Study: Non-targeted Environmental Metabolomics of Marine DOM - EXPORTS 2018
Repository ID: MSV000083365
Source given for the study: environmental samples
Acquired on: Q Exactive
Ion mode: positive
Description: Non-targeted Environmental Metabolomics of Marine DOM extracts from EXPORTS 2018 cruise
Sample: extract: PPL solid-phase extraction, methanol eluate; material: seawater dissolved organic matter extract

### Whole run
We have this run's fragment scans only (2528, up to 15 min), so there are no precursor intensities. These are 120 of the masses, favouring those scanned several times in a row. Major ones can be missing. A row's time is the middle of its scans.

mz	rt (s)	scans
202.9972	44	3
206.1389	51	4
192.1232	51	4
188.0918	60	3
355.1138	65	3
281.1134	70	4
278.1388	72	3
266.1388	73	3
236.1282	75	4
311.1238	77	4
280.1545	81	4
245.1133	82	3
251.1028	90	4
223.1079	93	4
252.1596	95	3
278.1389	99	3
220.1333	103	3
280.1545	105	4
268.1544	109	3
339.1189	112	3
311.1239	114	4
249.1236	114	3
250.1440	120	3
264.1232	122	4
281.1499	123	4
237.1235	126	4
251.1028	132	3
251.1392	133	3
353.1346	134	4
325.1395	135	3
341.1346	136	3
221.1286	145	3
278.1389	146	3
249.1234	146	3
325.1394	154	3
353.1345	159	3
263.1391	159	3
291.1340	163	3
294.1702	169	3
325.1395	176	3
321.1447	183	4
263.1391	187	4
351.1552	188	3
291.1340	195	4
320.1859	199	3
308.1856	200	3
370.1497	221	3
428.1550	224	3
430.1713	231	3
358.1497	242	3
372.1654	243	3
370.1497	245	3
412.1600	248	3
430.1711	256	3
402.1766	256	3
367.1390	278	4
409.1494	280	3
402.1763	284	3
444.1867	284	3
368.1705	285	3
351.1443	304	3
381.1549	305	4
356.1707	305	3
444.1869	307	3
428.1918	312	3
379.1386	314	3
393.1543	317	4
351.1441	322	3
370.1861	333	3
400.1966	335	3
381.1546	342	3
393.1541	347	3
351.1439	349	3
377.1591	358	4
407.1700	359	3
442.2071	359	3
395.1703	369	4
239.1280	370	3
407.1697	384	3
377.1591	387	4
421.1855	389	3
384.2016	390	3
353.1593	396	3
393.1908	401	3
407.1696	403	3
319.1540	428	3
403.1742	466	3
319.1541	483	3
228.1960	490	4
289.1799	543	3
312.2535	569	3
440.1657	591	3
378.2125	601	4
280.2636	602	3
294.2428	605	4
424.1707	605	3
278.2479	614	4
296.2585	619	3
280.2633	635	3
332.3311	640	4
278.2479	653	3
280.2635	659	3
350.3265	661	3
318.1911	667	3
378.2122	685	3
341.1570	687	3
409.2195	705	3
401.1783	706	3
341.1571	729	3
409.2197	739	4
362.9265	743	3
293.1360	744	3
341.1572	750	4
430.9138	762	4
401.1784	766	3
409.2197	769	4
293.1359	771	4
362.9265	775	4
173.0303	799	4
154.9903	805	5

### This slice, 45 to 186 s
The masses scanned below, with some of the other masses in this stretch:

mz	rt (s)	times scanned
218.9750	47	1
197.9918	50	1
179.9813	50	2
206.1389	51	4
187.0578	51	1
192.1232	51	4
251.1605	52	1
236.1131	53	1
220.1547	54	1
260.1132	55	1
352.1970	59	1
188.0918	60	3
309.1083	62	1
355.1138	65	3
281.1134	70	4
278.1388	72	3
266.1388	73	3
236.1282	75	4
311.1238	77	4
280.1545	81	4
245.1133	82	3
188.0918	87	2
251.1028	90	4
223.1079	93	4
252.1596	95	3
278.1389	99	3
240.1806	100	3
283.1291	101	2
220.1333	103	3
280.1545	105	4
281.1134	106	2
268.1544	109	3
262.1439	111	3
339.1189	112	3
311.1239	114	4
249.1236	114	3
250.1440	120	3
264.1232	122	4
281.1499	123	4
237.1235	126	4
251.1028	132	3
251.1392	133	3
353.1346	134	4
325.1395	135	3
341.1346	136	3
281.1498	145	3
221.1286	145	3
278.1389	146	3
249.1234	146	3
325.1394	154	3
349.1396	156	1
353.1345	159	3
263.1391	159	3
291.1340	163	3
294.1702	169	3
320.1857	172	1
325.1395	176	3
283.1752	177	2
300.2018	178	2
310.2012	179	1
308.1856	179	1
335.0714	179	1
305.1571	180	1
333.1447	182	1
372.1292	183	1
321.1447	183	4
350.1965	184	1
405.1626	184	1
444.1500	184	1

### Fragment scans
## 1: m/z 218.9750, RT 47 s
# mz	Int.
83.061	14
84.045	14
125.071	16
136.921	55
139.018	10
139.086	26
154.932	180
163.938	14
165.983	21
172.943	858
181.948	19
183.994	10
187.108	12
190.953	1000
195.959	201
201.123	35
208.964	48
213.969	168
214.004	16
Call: Reads as inorganic or metal-containing ion.

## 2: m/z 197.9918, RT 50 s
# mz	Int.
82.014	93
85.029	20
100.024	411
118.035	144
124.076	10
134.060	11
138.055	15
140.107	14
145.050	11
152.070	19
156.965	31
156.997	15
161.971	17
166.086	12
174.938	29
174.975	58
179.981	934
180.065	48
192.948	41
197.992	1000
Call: Neutral losses: H2O to 179.981, SO3 to 118.035.

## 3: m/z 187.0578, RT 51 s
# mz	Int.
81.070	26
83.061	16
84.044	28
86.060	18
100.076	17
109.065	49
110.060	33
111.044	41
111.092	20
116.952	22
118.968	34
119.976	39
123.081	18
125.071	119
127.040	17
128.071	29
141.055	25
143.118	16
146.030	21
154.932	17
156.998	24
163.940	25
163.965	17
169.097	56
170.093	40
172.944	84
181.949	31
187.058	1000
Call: Tentative composition C6H12NaO5+. This scan alone may not settle the call.

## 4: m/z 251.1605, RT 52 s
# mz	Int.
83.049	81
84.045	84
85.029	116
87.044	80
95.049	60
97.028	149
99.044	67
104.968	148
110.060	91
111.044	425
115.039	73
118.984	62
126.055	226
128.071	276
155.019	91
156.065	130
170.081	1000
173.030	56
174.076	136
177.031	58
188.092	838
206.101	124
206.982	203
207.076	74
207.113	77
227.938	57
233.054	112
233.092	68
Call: Fragment formulas: 188.092 C8H14NO4+, 170.081 C8H12NO3+, 128.071 C6H10NO2+, 111.044 C6H7O2+. Likely formula C10H19NO5 ([M+NH4]+, ion C10H23N2O5+).

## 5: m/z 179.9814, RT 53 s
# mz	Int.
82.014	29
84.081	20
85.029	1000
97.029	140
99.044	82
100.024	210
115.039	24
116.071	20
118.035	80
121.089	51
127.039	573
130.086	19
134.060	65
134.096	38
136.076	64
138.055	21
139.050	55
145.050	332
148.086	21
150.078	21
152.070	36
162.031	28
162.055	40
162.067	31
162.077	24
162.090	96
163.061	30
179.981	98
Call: Neutral losses: SO3 to 100.024.

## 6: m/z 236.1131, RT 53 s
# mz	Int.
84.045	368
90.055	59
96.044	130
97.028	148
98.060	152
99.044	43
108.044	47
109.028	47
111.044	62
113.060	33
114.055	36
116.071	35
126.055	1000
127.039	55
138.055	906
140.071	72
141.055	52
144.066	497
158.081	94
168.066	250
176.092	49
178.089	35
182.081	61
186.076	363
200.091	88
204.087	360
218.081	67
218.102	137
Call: Neutral losses: H2O to 218.102, CH4O to 204.087. Peaks explained: 144.066 C6H10NO3+, 138.055 C7H8NO2+, 126.055 C6H8NO2+, 84.045 C4H6NO+. [M+H]+ of C9H17NO6; probably Methyl 2-acetamido-2-deoxy-glucopyranoside, COC1OC(CO)C(O)C(O)C1NC(C)=O or a near isomer.

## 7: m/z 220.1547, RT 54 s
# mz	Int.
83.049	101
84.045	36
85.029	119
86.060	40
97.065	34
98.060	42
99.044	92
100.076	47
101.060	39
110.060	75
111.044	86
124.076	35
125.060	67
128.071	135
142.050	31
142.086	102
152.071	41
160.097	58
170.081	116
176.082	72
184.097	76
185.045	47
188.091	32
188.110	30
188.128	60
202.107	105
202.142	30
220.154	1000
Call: Neutral losses: CH4O to 188.128. Assigned ions: 142.086 C7H12NO2+, 99.044 C5H7O2+, 85.029 C4H5O2+, 83.049 C5H7O+. Likely formula C10H21NO4 ([M+H]+, ion C10H22NO4+).

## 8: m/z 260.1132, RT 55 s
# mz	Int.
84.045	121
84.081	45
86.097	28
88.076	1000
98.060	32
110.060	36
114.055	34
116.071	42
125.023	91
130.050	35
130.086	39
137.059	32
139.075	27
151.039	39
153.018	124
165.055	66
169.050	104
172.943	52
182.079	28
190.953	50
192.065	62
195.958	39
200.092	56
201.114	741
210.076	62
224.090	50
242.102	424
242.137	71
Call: Neutral losses: H2O to 242.102, C3H9NO2 to 169.050. Fragments: 242.102 C11H16NO5+, 169.050 C8H9O4+, 88.076 C4H10NO+, 84.045 C4H6NO+. Tentative composition C11H18NO6+.

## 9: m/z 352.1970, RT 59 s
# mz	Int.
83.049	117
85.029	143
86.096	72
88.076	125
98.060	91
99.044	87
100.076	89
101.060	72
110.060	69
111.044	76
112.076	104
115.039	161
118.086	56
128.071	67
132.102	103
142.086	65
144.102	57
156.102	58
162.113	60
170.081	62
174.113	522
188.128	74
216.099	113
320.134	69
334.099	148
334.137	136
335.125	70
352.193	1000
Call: Tentative formulas, best first: C15H30NO8+, score 0.59. Under C15H30NO8+: peaks explained: 174.113 C8H16NO3+, 115.039 C5H7O3+.

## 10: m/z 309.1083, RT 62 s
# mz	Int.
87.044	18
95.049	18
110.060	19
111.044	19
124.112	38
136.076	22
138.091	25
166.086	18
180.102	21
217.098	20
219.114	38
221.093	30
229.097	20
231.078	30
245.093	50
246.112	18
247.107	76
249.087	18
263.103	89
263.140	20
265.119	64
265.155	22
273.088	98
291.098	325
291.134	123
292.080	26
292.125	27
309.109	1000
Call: Neutral losses: H2O to 291.098, 2 H2O to 273.088, CO2 to 265.119, CH2O2 to 263.103. Likely formula C14H16N2O6 ([M+H]+, ion C14H17N2O6+).
Candidates for C14H16N2O6 [M+H]+, with the chance of each: Indicaxanthin, O=C([O-])C1=CC(=CC=[N+]2CCCC2C(=O)O)CC(C(=O)O)N1 0.10 | other 0.90

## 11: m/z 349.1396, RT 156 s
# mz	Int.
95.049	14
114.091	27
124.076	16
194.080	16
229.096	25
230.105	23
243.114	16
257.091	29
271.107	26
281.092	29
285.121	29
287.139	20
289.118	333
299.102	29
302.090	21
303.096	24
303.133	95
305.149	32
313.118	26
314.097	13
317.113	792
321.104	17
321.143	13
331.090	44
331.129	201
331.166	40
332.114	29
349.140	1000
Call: Fragments: 331.129 C17H19N2O5+, 317.113 C16H17N2O5+, 305.149 C16H21N2O4+, 303.133 C16H19N2O4+, 289.118 C15H17N2O4+. Likely formula C17H20N2O6 ([M+H]+, ion C17H21N2O6+).

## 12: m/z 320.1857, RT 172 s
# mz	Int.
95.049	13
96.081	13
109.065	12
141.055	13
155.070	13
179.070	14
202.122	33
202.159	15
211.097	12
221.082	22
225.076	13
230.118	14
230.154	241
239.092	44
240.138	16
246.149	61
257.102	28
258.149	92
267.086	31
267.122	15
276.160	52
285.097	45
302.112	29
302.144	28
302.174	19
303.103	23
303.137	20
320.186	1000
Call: Fragment formulas: 258.149 C16H20NO2+, 230.154 C15H20NO+. The ion is C18H26NO4+.

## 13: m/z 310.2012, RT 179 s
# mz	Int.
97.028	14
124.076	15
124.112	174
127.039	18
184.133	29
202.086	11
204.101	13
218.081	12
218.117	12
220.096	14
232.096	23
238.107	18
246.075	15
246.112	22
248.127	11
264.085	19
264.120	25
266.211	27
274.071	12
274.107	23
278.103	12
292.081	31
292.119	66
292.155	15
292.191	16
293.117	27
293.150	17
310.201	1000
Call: Neutral losses: CO2 to 266.211. Low-mass fragments fit 127.039 C6H7O3+, 124.112 C8H14N+, 124.076 C7H10NO+, 97.028 C5H5O2+.

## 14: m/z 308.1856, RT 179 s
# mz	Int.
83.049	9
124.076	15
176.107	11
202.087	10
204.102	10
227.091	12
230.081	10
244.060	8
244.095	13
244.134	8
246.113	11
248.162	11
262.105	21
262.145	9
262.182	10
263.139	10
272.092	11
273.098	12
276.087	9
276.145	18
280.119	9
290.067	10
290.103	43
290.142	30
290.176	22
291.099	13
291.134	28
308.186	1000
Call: Neutral losses: H2O to 290.176. Tentative composition C17H26NO4+. This scan alone may not settle the call.

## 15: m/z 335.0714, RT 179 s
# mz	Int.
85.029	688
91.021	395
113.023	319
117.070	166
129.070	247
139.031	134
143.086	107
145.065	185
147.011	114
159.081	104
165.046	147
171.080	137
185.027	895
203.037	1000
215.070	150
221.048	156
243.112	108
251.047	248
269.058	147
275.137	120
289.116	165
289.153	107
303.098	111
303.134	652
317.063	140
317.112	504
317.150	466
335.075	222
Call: Reads as calcium adduct ion (CaC11H21NO6S+).

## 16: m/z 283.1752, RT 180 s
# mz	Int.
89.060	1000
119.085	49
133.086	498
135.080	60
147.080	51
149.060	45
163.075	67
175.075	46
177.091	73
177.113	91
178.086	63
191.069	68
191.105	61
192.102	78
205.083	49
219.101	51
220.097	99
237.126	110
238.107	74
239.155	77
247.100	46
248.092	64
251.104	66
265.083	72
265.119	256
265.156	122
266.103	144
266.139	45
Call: Low-mass fragments fit 133.086 C6H13O3+, 89.060 C4H9O2+. Tentative formulas, best first: C12H27O7+, score 0.08.

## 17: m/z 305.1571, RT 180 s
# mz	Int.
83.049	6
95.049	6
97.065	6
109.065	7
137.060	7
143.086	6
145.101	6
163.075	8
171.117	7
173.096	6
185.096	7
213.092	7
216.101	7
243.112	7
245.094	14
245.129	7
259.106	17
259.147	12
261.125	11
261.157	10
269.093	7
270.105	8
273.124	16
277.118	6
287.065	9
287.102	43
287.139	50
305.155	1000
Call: Low-mass fragments fit 171.117 C13H15+, 145.101 C11H13+, 143.086 C11H11+, 109.065 C7H9O+, 83.049 C5H7O+.

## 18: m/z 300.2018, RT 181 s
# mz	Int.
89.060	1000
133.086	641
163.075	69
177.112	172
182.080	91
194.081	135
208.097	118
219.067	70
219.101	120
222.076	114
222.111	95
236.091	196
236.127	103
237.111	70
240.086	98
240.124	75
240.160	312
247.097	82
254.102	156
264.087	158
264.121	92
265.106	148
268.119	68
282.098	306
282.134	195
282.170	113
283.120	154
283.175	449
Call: Neutral losses: NH3 to 283.175. Fragments: 283.175 C12H27O7+, 133.086 C6H13O3+, 89.060 C4H9O2+. [M+NH4]+ of C12H26O7; best candidate, uncertain: Hexaethylene glycol, OCCOCCOCCOCCOCCOCCO.

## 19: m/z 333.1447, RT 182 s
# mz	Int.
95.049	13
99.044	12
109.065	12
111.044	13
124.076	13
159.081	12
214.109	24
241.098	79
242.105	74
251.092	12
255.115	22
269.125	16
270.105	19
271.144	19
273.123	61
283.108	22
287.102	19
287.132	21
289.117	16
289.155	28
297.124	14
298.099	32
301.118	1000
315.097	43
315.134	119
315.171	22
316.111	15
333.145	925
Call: Fragment formulas: 315.134 C17H19N2O4+, 301.118 C16H17N2O4+, 273.123 C15H17N2O3+. The ion is C17H21N2O5+.

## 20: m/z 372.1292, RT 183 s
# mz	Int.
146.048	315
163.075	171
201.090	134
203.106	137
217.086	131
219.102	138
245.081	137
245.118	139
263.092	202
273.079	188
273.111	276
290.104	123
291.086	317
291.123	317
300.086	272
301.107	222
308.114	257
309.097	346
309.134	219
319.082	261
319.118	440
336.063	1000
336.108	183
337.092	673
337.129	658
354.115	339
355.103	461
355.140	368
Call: Neutral losses: NH3 to 355.103, H2O + NH3 to 337.092, 2 H2O to 336.108, CH2O2 + H2O to 308.114. Fragment formulas: 355.103 C16H19O9+, 337.092 C16H17O8+. Tentative composition C16H22NO9+.

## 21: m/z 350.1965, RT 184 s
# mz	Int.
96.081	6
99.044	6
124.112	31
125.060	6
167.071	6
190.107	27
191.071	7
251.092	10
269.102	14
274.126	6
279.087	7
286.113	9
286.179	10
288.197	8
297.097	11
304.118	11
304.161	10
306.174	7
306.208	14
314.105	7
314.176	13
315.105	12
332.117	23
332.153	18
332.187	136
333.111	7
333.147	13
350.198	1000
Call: Neutral losses: CO2 to 306.208. Assigned ions: 190.107 C8H16NO4+, 124.112 C8H14N+. Tentative composition C19H28NO5+.

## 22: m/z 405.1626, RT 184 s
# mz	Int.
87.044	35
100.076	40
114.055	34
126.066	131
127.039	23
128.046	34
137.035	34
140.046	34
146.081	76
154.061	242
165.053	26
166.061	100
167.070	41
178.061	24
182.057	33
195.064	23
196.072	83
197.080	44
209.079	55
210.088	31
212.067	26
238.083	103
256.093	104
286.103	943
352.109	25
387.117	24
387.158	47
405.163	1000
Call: Low-mass fragments fit 154.061 C6H8N3O2+, 146.081 C6H12NO3+, 126.066 C5H8N3O+. Tentative formulas, best first: C16H29N4O4S2+, score 0.49; C15H25N4O9+, score 0.40.

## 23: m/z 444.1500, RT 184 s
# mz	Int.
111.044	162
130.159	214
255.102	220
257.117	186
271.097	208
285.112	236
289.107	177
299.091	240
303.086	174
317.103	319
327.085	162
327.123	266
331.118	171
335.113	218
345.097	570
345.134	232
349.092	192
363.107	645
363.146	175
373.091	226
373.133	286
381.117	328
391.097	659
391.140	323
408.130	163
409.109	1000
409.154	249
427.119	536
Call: Fragments: 381.117 C18H21O9+, 363.107 C18H19O8+, 345.097 C18H17O7+, 317.103 C17H17O6+. The ion is C19H26NO11+.

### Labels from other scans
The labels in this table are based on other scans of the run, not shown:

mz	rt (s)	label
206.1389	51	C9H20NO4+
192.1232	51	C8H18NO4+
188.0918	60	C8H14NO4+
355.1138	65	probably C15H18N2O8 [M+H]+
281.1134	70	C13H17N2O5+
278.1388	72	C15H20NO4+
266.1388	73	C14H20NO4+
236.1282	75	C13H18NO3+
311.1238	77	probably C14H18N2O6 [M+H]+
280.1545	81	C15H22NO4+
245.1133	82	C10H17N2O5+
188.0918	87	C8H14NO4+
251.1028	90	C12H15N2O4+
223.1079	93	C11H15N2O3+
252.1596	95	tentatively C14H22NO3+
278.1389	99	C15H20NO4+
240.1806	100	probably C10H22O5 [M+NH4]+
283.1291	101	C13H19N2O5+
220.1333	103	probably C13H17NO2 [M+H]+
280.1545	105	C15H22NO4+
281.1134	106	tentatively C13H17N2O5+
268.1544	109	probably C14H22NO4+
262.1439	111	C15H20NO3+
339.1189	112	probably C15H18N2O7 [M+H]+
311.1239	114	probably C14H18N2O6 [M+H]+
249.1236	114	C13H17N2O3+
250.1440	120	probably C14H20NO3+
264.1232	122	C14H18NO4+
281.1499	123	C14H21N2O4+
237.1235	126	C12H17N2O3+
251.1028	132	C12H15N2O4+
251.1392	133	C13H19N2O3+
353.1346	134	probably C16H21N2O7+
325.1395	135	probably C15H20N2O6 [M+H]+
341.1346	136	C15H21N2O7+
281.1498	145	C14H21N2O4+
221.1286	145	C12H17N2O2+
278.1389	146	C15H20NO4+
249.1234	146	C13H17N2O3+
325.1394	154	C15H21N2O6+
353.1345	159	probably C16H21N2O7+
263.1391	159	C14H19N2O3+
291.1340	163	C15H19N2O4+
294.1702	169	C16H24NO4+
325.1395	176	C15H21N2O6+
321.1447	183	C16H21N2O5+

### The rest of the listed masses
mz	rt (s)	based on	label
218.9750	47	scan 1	probably an inorganic or metal-containing ion
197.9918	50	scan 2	no label
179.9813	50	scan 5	no label
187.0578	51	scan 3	tentatively C6H12NaO5+
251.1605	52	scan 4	probably C10H19NO5 [M+NH4]+
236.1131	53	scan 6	likely Methyl 2-acetamido-2-deoxy-glucopyranoside or an isomer, C9H17NO6 [M+H]+
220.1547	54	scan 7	probably C10H21NO4 [M+H]+
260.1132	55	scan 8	tentatively C11H18NO6+
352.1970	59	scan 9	no label
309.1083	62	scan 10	probably C14H16N2O6 [M+H]+
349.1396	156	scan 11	probably C17H20N2O6 [M+H]+
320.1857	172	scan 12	C18H26NO4+
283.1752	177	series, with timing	probably [M+H]+ of the molecule that gives 300.2018 (tentatively Hexaethylene glycol), usually a lab contaminant
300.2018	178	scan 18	tentatively Hexaethylene glycol, C12H26O7 [M+NH4]+, usually a lab contaminant
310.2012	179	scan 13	no label
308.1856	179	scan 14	tentatively C17H26NO4+
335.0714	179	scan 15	probably a calcium adduct ion
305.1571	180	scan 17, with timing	probably [M+Na]+ of the molecule that gives 300.2018 (tentatively Hexaethylene glycol), usually a lab contaminant
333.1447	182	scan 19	C17H21N2O5+
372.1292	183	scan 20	tentatively C16H22NO9+
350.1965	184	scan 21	tentatively C19H28NO5+
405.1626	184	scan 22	no label
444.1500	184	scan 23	C19H26NO11+

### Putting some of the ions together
- At 178 s, 3 masses probably come from one molecule, tentatively Hexaethylene glycol (C12H26O7), usually a lab contaminant: 300.2018 [M+NH4]+, 283.1752 [M+H]+ and 305.1571 [M+Na]+.